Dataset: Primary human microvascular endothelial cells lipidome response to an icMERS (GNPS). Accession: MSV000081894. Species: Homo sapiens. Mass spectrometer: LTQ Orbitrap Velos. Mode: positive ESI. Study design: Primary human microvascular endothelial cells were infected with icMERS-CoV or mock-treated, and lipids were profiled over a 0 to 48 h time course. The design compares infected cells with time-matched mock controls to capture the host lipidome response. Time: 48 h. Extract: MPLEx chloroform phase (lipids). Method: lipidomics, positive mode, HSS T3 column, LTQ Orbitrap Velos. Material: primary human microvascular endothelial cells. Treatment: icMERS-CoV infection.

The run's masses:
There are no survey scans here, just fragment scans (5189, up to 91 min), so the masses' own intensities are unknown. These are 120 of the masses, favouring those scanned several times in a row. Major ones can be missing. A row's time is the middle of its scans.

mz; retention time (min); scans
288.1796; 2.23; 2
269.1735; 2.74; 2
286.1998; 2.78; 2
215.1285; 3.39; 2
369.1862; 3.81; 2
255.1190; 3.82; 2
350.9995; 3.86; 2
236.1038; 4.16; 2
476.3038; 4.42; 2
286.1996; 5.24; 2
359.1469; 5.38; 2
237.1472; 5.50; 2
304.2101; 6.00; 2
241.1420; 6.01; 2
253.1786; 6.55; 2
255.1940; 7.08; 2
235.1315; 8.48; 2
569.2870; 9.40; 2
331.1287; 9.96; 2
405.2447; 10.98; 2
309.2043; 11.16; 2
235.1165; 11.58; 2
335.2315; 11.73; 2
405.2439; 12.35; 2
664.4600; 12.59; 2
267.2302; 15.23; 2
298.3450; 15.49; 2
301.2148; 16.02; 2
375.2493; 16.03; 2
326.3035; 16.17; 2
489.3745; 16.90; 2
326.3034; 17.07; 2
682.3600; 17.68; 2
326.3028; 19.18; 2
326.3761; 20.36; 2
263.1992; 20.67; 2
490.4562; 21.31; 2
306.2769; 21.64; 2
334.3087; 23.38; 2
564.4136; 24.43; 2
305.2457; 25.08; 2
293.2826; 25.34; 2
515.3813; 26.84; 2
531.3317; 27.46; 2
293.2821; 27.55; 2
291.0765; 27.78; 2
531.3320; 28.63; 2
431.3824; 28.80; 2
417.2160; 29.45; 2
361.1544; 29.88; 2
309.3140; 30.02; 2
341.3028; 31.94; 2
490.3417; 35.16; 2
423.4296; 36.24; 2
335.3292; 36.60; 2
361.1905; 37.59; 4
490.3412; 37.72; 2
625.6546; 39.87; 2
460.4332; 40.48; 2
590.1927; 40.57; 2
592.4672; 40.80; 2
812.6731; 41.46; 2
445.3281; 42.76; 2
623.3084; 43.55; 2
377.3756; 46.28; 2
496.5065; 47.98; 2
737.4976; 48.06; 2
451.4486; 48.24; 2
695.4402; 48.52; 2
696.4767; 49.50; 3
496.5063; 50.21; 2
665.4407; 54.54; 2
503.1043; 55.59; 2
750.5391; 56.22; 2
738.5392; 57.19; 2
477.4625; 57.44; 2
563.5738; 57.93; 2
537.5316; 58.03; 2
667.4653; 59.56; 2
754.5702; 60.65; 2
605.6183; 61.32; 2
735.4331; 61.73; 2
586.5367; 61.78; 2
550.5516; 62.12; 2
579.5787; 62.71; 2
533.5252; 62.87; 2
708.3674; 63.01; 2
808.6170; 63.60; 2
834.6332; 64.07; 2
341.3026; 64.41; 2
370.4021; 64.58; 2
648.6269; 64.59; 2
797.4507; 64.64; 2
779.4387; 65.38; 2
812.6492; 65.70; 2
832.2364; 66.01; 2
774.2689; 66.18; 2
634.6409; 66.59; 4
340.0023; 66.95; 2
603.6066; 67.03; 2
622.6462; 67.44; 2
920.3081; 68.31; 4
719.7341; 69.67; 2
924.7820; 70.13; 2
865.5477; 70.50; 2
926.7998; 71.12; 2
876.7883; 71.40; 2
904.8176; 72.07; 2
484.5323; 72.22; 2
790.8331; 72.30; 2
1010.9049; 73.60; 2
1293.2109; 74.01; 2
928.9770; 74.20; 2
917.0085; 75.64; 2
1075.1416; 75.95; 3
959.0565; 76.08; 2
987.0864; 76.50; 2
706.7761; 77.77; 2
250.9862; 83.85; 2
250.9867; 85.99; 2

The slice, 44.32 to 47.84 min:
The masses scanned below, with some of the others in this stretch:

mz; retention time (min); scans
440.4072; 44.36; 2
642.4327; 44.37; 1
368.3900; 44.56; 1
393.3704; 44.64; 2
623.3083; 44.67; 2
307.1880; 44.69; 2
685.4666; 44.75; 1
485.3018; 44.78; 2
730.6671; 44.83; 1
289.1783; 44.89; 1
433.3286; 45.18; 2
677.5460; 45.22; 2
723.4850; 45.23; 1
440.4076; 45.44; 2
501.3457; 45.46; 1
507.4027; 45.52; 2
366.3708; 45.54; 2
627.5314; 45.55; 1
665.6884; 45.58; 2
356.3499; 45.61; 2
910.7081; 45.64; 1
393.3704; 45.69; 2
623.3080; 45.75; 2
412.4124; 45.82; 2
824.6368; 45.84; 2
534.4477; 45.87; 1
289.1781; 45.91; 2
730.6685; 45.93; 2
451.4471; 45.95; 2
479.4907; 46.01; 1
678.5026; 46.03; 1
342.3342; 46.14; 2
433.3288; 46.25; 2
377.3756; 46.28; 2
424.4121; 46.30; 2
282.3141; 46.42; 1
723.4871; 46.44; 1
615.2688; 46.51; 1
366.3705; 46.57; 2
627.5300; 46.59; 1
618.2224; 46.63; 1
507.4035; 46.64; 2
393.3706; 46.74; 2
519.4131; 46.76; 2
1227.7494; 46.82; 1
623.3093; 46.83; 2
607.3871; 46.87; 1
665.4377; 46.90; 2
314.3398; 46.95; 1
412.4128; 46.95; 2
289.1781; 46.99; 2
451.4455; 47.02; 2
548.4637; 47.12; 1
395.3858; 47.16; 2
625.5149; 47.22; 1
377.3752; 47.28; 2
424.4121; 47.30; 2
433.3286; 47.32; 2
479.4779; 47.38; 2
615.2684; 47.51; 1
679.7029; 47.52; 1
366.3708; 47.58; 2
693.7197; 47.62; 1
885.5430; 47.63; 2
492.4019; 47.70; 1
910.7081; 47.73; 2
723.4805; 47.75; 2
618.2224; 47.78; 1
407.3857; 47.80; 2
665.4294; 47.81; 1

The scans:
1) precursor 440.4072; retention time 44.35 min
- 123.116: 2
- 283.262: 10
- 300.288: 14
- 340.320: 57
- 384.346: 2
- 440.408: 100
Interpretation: Ion C27H54NO3+, likely [M+H]+ of C27H53NO3; structure open.
Structure candidates for C27H53NO3 [M+H]+, most likely first: CCCCCCCCCCCCCCCC(=O)OCCN1C(C)(C)CC(O)CC1(C)C (in silico): 20%; other: 80%
Peak assignments: m/z 440.408 C27H54NO3+ (precursor); m/z 384.346 C23H46NO3+; m/z 340.320 C21H42NO2+; m/z 300.288 C18H38NO2+; m/z 283.262 C18H35O2+

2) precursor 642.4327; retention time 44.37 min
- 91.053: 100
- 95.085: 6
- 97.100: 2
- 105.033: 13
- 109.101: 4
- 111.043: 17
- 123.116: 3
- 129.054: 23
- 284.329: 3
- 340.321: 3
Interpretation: Ion C38H60NO7+, likely [M+NH4]+ of C38H56O7; structure open.
Structure candidates for C38H56O7 [M+NH4]+, most likely first: CCCCCCCCCCCCCCCCCC(=O)OCC(O)C1OC(c2ccccc2)OC2COC(c3ccccc3)OC21: 12%; CC(C)CCCCCCCCCCCCCCC(=O)OCC(O)C1OC(c2ccccc2)OC2COC(c3ccccc3)OC21: 4%; other: 84%
Peak assignments: m/z 129.054 C6H9O3+; m/z 111.043 C6H7O2+; m/z 105.033 C7H5O+; m/z 95.085 C7H11+; m/z 91.053 C7H7+

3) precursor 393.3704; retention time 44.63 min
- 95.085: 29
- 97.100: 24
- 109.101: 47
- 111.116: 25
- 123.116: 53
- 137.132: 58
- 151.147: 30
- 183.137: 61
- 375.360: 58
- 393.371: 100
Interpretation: Ion formula probably C26H49O2+.
Peak assignments: m/z 393.371 C26H49O2+ (precursor); m/z 375.360 C26H47O+; m/z 183.137 C11H19O2+; m/z 151.147 C11H19+; m/z 137.132 C10H17+; m/z 123.116 C9H15+; m/z 111.116 C8H15+; m/z 109.101 C8H13+; m/z 97.100 C7H13+; m/z 95.085 C7H11+

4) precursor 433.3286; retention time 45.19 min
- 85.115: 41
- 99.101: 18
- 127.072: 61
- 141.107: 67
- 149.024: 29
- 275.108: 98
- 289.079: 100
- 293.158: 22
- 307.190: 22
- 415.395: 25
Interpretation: The ion is C27H45O4+. This scan alone may not settle the call. Some main peaks are unassigned, so the spectrum may be mixed.

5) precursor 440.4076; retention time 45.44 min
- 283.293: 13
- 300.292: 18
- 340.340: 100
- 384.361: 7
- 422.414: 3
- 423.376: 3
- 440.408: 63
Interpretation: Ion formula probably C27H54NO3+. Some main peaks are unassigned, so the spectrum may be mixed.

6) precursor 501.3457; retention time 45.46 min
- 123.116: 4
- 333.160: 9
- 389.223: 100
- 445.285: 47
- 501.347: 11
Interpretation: Ion C31H50O3P+, likely [M+H]+ of C31H49O3P; structure open. Class: Benzene and substituted derivatives.
Peak assignments: m/z 501.347 C31H50O3P+ (precursor); m/z 445.285 C27H42O3P+; m/z 389.223 C23H34O3P+; m/z 333.160 C19H26O3P+; m/z 123.116 C9H15+

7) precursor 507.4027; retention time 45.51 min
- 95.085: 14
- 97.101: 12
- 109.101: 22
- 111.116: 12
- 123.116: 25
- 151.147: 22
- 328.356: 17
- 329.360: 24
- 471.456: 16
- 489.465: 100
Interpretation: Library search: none. No formula scored well. Fragments with one fitting formula: 151.147 C11H19+, 123.116 C9H15+, 111.116 C8H15+, 109.101 C8H13+, 97.101 C7H13+, 95.085 C7H11+.

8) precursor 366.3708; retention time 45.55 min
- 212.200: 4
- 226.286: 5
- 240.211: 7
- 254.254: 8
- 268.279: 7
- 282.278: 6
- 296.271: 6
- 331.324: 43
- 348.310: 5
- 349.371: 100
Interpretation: The ion is C24H48NO+. This scan alone may not settle the call.

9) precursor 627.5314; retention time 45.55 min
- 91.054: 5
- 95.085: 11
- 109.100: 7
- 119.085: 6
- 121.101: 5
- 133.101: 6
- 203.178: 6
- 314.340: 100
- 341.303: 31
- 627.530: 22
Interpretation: Ion formula probably C41H71O4+. Some main peaks are unassigned, so the spectrum may be mixed.

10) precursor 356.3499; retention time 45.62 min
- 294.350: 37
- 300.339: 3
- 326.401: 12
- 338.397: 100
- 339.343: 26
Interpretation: Ion formula probably C22H46NO2+. Some main peaks are unassigned, so the spectrum may be mixed.

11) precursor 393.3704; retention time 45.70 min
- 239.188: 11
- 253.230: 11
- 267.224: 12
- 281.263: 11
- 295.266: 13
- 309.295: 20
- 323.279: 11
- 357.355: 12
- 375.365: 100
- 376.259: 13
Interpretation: Ion formula probably C26H49O2+. Some main peaks are unassigned, so the spectrum may be mixed.

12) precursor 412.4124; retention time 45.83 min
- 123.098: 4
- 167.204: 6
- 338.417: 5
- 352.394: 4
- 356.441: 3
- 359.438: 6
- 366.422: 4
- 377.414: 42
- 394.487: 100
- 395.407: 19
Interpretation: Ion formula probably C26H54NO2+. Some main peaks are unassigned, so the spectrum may be mixed.

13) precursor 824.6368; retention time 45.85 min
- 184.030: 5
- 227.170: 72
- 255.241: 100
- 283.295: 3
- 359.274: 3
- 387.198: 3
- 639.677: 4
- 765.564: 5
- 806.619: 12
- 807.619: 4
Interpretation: The ion is C44H90NO12+. This scan alone may not settle the call. Some main peaks are unassigned, so the spectrum may be mixed.

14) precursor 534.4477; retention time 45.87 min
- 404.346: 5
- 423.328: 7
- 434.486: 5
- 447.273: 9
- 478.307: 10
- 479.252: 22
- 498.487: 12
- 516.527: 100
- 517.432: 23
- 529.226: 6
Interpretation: Ion formula probably C33H60NO4+. This scan alone may not settle the call. Some main peaks are unassigned, so the spectrum may be mixed.

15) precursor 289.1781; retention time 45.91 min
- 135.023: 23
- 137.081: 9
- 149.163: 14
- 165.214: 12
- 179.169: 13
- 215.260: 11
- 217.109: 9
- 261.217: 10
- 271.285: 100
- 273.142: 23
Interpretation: Ion formula probably C18H25O3+. This scan alone may not settle the call. Some main peaks are unassigned, so the spectrum may be mixed.

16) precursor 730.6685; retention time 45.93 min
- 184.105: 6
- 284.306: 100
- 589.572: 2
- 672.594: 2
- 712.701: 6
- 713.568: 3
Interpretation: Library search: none. Tentative formulas, best first: C47H88NO4+ 0.12.

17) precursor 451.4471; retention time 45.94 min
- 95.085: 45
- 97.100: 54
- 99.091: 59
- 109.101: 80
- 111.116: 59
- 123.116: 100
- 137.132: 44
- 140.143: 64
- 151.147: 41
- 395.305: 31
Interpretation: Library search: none. No formula scored well. Fragments with one fitting formula: 151.147 C11H19+, 140.143 C9H18N+, 137.132 C10H17+, 123.116 C9H15+, 111.116 C8H15+, 109.101 C8H13+, 99.091 C5H11N2+, 97.100 C7H13+, 95.085 C7H11+.

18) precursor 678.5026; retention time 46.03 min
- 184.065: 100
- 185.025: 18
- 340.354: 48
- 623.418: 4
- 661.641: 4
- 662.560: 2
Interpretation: Ion formula probably C36H73NO8P+.

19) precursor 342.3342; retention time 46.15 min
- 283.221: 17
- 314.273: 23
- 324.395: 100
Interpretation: Ion formula probably C21H44NO2+.

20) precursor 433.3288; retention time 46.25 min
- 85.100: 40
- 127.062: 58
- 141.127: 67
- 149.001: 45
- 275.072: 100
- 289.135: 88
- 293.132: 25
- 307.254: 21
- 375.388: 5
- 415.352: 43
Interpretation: Ion formula probably C27H45O4+. Some main peaks are unassigned, so the spectrum may be mixed.

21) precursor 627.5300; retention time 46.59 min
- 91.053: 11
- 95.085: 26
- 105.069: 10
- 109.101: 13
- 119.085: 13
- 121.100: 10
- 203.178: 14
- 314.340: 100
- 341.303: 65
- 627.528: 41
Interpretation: Ion formula probably C41H71O4+.
Peak assignments: m/z 627.528 C41H71O4+ (precursor); m/z 341.303 C21H41O3+; m/z 203.178 C15H23+; m/z 121.100 C9H13+; m/z 119.085 C9H11+; m/z 109.101 C8H13+; m/z 105.069 C8H9+; m/z 95.085 C7H11+; m/z 91.053 C7H7+

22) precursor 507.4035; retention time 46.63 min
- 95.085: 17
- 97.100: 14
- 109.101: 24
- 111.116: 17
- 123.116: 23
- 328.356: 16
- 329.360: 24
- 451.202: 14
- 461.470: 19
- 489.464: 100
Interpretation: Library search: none. No formula scored well. Fragments with one fitting formula: 123.116 C9H15+, 111.116 C8H15+, 109.101 C8H13+, 97.100 C7H13+, 95.085 C7H11+.

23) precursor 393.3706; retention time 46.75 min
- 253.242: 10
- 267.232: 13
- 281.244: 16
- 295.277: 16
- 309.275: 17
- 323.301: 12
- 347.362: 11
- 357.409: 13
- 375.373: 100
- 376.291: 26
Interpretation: Ion formula probably C26H49O2+. This scan alone may not settle the call. Some main peaks are unassigned, so the spectrum may be mixed.

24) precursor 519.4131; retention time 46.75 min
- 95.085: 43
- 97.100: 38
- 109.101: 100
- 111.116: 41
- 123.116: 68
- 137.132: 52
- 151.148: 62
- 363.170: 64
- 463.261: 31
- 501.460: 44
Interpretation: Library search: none. No formula scored well. Fragments with one fitting formula: 151.148 C11H19+, 137.132 C10H17+, 123.116 C9H15+, 111.116 C8H15+, 109.101 C8H13+, 97.100 C7H13+, 95.085 C7H11+.

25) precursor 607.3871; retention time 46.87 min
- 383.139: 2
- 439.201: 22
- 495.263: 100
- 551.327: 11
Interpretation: Ion C38H56O4P+, likely [M+H]+ of C38H55O4P; structure open. Class: Organic phosphoric acids and derivatives.
Structure candidates for C38H55O4P [M+H]+, most likely first: CC(C)(C)c1ccc(OP(=O)(Oc2ccc(C(C)(C)C)cc2C(C)(C)C)Oc2ccc(C(C)(C)C)cc2C(C)(C)C)cc1 (in silico): 16%; (2-tert-butylphenyl) bis(2,4-ditert-butylphenyl) phosphate, CC(C)(C)c1ccc(OP(=O)(Oc2ccccc2C(C)(C)C)Oc2ccc(C(C)(C)C)cc2C(C)(C)C)c(C(C)(C)C)c1: 4%; other: 80%
Peak assignments: m/z 551.327 C34H48O4P+; m/z 495.263 C30H40O4P+; m/z 439.201 C26H32O4P+

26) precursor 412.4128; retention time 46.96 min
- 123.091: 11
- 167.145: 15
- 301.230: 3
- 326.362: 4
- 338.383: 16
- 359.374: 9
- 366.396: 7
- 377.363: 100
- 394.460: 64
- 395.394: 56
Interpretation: Ion formula probably C26H54NO2+. Some main peaks are unassigned, so the spectrum may be mixed.

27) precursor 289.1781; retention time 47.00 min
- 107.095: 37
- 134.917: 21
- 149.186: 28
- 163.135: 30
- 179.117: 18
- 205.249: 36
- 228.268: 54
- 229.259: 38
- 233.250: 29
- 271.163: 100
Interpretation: Ion formula probably C18H25O3+. Some main peaks are unassigned, so the spectrum may be mixed.

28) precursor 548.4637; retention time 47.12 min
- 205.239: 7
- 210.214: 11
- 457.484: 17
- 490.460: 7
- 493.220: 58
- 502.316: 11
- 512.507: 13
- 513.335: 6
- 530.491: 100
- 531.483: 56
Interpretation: Ion formula probably C34H62NO4+. This scan alone may not settle the call. Some main peaks are unassigned, so the spectrum may be mixed.

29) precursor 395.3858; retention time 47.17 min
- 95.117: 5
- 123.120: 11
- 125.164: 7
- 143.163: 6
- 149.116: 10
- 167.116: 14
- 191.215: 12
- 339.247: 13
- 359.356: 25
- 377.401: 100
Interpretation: The ion is C26H51O2+. This scan alone may not settle the call. Some main peaks are unassigned, so the spectrum may be mixed.

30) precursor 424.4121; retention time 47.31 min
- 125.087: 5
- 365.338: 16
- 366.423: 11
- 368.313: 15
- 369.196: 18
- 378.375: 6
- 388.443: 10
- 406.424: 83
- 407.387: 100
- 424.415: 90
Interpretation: Ion formula probably C27H54NO2+.

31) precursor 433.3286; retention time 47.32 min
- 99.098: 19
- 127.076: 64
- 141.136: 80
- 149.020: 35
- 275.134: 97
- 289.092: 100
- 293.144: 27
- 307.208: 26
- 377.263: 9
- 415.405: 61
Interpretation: The ion is C27H45O4+. This scan alone may not settle the call. Some main peaks are unassigned, so the spectrum may be mixed.

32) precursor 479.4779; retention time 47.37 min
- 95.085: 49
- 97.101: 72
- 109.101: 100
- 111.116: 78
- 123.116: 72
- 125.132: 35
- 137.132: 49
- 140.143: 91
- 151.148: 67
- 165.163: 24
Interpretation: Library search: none. No formula scored well. Fragments with one fitting formula: 165.163 C12H21+, 151.148 C11H19+, 140.143 C9H18N+, 137.132 C10H17+, 125.132 C9H17+, 123.116 C9H15+, 111.116 C8H15+, 109.101 C8H13+, 97.101 C7H13+, 95.085 C7H11+.

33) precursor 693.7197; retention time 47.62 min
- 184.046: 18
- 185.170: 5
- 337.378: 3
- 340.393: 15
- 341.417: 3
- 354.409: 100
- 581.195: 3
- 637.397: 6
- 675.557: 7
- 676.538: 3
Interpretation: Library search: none. Tentative formulas, best first: C45H93N2O2+ 0.44.

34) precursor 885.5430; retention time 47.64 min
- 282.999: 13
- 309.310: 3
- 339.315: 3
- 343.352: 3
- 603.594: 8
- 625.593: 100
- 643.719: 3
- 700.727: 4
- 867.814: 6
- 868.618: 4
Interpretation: The ion is C47H82O13P+. This scan alone may not settle the call.

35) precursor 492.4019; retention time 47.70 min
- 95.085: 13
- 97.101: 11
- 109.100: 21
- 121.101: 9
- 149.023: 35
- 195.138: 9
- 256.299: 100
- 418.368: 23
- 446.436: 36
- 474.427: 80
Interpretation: Ion formula probably C30H54NO4+. The call may need more than this one scan.
Peak assignments: m/z 418.368 C27H48NO2+; m/z 256.299 C17H38N+; m/z 195.138 C12H19O2+; m/z 149.023 C8H5O3+; m/z 121.101 C9H13+; m/z 109.100 C8H13+; m/z 97.101 C7H13+; m/z 95.085 C7H11+

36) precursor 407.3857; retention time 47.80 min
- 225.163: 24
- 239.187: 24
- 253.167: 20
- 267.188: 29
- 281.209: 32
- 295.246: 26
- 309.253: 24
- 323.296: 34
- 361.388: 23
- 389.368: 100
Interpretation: Ion formula probably C27H51O2+. This scan alone may not settle the call. Some main peaks are unassigned, so the spectrum may be mixed.

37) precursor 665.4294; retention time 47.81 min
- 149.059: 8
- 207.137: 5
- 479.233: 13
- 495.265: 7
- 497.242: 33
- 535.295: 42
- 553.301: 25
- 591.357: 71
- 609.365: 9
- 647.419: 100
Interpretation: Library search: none. Tentative formulas, best first: C43H57N2O4+ 0.18. Losses from the precursor: H2O to 647.419.

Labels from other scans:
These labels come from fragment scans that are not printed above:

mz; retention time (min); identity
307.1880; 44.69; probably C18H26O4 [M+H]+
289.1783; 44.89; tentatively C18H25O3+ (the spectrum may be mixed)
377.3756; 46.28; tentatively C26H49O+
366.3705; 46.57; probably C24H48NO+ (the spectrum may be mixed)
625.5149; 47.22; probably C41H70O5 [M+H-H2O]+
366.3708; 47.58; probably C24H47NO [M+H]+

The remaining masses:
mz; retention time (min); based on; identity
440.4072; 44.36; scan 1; probably C27H53NO3 [M+H]+
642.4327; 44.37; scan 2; probably C38H56O7 [M+NH4]+
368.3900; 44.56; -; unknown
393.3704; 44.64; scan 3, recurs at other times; tentatively C26H49O2+ (perhaps background, or a peak's tail)
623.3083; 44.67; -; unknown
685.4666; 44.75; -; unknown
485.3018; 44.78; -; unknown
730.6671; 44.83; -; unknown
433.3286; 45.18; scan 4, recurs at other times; probably C27H45O4+ (the spectrum may be mixed) (perhaps background, or a peak's tail)
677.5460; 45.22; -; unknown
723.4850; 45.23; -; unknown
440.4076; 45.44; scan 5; tentatively C27H54NO3+ (the spectrum may be mixed)
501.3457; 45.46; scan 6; probably C31H49O3P [M+H]+
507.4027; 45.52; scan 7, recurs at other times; unknown (perhaps background, or a peak's tail)
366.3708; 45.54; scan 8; probably C24H48NO+
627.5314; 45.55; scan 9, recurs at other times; tentatively C41H71O4+ (the spectrum may be mixed) (perhaps background, or a peak's tail)
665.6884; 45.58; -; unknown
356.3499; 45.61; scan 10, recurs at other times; tentatively C22H46NO2+ (the spectrum may be mixed) (perhaps background, or a peak's tail)
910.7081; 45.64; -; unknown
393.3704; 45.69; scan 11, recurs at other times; tentatively C26H49O2+ (the spectrum may be mixed) (perhaps background, or a peak's tail)
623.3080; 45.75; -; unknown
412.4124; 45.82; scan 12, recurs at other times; tentatively C26H54NO2+ (the spectrum may be mixed) (perhaps background, or a peak's tail)
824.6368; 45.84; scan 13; probably C44H90NO12+ (the spectrum may be mixed)
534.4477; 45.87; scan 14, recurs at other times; tentatively C33H60NO4+ (the spectrum may be mixed) (perhaps background, or a peak's tail)
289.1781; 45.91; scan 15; tentatively C18H25O3+ (the spectrum may be mixed)
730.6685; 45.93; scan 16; unknown
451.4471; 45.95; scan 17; unknown
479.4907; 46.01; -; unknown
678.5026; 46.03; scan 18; tentatively C36H73NO8P+
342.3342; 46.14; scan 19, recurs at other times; tentatively C21H44NO2+ (perhaps background, or a peak's tail)
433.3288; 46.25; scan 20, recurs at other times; tentatively C27H45O4+ (the spectrum may be mixed) (perhaps background, or a peak's tail)
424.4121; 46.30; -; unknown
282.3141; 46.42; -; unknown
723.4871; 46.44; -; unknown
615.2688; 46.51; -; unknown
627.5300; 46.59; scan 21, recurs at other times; tentatively C41H71O4+ (perhaps background, or a peak's tail)
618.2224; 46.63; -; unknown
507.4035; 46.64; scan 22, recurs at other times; unknown (perhaps background, or a peak's tail)
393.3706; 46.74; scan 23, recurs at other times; tentatively C26H49O2+ (the spectrum may be mixed) (perhaps background, or a peak's tail)
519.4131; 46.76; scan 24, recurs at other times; unknown (perhaps background, or a peak's tail)
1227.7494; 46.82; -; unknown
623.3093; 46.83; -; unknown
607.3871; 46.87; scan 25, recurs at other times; probably C38H55O4P [M+H]+ (perhaps background, or a peak's tail)
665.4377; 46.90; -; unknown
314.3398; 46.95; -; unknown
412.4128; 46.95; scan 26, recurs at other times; tentatively C26H54NO2+ (the spectrum may be mixed) (perhaps background, or a peak's tail)
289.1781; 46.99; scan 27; tentatively C18H25O3+ (the spectrum may be mixed)
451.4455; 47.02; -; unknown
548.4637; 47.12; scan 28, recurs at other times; tentatively C34H62NO4+ (the spectrum may be mixed) (perhaps background, or a peak's tail)
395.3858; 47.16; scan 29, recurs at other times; probably C26H51O2+ (the spectrum may be mixed) (perhaps background, or a peak's tail)
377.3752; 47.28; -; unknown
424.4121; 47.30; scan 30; tentatively C27H54NO2+
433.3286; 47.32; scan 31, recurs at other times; probably C27H45O4+ (the spectrum may be mixed) (perhaps background, or a peak's tail)
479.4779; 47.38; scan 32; unknown
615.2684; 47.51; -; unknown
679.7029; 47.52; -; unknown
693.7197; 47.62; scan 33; unknown
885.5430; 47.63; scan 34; probably C47H82O13P+
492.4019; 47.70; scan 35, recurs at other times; tentatively C30H54NO4+ (perhaps background, or a peak's tail)
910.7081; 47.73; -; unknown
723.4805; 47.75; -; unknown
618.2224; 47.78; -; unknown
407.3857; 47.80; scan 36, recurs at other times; tentatively C27H51O2+ (the spectrum may be mixed) (perhaps background, or a peak's tail)
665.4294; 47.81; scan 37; unknown